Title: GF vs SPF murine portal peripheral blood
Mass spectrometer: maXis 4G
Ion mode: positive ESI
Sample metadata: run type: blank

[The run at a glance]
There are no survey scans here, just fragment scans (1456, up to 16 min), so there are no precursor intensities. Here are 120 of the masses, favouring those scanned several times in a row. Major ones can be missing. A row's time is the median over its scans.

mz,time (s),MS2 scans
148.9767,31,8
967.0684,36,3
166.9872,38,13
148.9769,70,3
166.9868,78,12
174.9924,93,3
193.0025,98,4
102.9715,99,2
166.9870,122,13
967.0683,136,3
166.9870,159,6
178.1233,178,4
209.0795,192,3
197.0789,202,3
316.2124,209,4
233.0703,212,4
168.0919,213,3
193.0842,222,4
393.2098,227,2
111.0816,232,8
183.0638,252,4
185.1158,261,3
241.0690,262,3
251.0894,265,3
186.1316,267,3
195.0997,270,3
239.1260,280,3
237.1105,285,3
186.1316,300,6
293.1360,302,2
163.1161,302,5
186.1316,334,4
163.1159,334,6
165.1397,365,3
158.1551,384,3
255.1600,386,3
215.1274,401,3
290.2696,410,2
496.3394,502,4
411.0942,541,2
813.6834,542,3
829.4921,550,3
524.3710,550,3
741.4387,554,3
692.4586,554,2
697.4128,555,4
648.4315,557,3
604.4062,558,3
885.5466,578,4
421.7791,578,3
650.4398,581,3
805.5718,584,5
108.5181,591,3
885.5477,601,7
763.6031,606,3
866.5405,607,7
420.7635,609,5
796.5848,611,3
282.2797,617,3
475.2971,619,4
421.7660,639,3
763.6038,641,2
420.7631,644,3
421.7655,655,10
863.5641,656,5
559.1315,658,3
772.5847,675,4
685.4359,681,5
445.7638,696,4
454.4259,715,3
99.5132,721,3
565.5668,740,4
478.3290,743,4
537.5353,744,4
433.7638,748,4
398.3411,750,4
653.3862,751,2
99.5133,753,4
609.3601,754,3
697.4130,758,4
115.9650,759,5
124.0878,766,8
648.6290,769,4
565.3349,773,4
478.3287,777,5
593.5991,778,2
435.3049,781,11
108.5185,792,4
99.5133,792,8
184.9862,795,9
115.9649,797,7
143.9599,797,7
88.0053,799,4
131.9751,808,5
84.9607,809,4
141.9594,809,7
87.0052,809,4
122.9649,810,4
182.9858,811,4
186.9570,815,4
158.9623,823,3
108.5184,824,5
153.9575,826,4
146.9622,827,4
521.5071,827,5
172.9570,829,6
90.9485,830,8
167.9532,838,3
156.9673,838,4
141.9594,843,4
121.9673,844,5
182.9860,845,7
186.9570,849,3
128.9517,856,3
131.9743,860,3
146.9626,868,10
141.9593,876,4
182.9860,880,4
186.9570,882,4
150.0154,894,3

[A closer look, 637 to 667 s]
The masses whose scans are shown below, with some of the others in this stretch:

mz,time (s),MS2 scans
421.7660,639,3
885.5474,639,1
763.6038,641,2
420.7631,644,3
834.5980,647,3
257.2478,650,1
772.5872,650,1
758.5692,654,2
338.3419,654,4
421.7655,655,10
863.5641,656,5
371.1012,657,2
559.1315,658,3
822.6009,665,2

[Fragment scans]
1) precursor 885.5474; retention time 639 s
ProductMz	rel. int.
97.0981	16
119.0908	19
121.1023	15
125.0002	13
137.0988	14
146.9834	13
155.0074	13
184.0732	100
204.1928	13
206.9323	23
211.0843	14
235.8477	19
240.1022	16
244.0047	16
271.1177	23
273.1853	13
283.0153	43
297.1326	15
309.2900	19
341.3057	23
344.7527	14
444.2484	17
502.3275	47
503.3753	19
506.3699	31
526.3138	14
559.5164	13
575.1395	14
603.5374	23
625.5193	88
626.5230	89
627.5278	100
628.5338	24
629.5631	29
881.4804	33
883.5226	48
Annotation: Not annotated.

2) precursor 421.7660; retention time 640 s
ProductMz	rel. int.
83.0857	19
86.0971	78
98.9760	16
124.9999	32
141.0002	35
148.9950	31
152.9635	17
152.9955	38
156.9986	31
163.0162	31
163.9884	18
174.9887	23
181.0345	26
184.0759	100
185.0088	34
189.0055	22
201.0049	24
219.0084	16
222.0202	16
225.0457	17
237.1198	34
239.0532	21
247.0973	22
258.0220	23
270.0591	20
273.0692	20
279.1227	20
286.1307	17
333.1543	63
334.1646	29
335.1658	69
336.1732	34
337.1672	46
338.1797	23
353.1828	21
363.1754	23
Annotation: Unknown.

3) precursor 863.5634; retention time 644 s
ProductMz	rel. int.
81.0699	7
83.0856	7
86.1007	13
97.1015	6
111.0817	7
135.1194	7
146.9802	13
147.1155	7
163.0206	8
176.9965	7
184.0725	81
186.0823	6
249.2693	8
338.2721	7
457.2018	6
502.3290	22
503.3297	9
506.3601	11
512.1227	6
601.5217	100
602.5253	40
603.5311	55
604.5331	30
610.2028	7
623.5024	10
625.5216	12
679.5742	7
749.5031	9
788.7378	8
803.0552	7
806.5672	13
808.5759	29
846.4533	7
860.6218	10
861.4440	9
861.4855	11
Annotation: Unassigned.

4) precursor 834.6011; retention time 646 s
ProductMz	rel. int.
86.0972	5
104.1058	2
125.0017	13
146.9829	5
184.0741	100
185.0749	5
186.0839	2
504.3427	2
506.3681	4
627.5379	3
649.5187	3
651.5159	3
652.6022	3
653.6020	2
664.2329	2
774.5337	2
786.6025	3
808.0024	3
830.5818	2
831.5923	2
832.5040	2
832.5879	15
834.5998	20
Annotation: [M+H]+ of PC 40:6, C48H84NO8P. (p = 0.92).
Peak formulas, by exact mass: m/z 86.0972 C5H12N+; m/z 184.0741 C5H15NO4P+; m/z 834.5998 precursor

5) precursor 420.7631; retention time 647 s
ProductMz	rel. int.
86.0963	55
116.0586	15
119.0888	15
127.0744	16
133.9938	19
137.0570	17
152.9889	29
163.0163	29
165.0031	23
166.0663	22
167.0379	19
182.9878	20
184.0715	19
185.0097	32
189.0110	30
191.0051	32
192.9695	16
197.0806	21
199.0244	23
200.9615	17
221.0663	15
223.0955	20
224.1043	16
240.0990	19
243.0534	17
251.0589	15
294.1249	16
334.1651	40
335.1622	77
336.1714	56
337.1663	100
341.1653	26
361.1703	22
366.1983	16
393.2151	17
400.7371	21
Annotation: Not annotated.

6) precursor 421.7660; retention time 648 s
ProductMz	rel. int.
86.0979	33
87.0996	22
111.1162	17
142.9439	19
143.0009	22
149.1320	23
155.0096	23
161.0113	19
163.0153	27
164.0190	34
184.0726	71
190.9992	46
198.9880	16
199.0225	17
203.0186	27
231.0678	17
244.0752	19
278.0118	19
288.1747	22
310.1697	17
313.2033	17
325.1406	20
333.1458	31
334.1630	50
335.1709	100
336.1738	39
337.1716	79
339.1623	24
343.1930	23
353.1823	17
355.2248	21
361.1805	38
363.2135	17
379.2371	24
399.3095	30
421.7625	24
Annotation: Unassigned.

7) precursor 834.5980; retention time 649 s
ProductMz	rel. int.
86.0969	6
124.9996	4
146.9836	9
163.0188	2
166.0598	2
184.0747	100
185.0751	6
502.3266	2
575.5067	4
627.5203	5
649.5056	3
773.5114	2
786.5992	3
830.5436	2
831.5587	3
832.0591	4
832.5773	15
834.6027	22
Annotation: Likely the lipid PC 40:6 (C48H84NO8P, [M+H]+). (p = 0.79).
Peak formulas, by exact mass: m/z 86.0969 C5H12N+; m/z 124.9996 C2H6O4P+; m/z 184.0747 C5H15NO4P+; m/z 575.5067 C37H67O4+; m/z 834.6027 precursor

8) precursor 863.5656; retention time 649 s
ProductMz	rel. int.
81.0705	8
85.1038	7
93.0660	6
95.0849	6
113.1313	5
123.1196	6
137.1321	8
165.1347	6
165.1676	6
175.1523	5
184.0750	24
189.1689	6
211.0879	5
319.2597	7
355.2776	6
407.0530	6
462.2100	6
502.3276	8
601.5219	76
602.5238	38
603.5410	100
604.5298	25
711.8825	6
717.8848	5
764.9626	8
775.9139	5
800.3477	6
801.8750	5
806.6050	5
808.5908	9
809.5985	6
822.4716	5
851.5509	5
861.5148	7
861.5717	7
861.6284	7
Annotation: C45H84O13P+; most likely C45H83O13P as [M+H]+. No structure assigned. (p = 0.74). Class: Glycerophospholipids.
Peak formulas, by exact mass: m/z 81.0705 C6H9+; m/z 601.5219 C39H69O4+; m/z 603.5410 C39H71O4+

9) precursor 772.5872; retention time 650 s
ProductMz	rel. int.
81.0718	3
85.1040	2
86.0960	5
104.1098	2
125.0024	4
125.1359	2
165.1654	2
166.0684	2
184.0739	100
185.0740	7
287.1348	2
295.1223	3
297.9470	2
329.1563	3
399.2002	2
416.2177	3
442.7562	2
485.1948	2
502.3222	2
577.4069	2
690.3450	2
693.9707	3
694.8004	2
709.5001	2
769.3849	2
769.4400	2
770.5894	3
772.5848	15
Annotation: Level 4: C43H83NO8P+.
Peak formulas, by exact mass: m/z 86.0960 C5H12N+; m/z 184.0739 C5H15NO4P+; m/z 772.5848 precursor

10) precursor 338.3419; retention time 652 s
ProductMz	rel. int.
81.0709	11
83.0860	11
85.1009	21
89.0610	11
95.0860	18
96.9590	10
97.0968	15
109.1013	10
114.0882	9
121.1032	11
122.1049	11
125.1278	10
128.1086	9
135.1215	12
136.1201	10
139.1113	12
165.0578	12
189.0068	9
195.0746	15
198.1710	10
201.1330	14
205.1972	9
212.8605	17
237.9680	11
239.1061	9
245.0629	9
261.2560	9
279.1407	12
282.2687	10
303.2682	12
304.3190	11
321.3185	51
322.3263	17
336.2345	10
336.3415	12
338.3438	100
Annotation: Ion formula C22H44NO+; adduct and structure open.

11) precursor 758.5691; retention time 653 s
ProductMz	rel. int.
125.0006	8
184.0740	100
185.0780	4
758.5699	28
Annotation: [M+H]+ of PC 34:2, C42H80NO8P (rule-based lipid annotation). Only the total of carbons and double bonds is known.
Peak formulas, by exact mass: m/z 125.0006 C2H6O4P+; m/z 184.0740 C5H15NO4P+; m/z 758.5699 precursor

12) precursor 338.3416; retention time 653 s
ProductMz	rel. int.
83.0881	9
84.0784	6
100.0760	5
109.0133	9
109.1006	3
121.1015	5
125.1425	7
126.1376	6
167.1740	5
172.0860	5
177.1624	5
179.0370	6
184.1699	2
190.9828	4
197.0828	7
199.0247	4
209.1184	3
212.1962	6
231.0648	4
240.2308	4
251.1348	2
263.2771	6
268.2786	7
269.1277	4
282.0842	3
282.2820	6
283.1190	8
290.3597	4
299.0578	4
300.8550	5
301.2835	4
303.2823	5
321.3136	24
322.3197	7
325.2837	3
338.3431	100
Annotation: Tentative composition C22H44NO+.

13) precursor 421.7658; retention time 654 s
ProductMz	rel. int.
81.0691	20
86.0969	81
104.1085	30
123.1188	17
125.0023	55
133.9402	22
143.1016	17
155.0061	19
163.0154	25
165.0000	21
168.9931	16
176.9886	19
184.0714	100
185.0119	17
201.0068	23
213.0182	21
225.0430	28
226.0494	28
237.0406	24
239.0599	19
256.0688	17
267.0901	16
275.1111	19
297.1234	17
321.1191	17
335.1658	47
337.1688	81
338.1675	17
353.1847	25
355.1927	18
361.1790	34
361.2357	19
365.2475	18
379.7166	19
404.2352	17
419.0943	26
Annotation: Not annotated.

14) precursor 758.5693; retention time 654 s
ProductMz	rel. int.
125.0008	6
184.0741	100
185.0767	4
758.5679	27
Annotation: Tentatively the lipid PC 34:2 (C42H80NO8P, [M+H]+). (p = 0.54).
Peak formulas, by exact mass: m/z 125.0008 C2H6O4P+; m/z 184.0741 C5H15NO4P+; m/z 758.5679 precursor

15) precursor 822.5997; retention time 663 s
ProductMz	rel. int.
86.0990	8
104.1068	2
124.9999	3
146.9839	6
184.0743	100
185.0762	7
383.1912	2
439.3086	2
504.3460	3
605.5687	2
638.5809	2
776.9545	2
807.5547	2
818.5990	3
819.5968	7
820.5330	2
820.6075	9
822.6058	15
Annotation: Tentative composition C47H85NO8P+.
Peak formulas, by exact mass: m/z 184.0743 C5H15NO4P+; m/z 822.6058 precursor

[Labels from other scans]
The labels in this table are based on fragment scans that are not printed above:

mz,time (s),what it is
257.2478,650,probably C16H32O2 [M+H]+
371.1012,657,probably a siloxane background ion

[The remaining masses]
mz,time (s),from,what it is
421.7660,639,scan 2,unassigned
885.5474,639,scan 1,unassigned
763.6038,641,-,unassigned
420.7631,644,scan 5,unassigned
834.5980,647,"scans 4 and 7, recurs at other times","PC 40:6, C48H84NO8P [M+H]+ (perhaps background, or a peak's tail)"
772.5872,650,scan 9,C43H83NO8P+
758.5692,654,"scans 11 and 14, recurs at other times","PC 34:2, C42H80NO8P [M+H]+ (perhaps background, or a peak's tail)"
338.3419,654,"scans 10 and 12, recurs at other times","probably C22H44NO+ (perhaps background, or a peak's tail)"
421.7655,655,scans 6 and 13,unassigned
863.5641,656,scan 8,probably C45H83O13P [M+H]+
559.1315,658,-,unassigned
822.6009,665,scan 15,tentatively C47H85NO8P+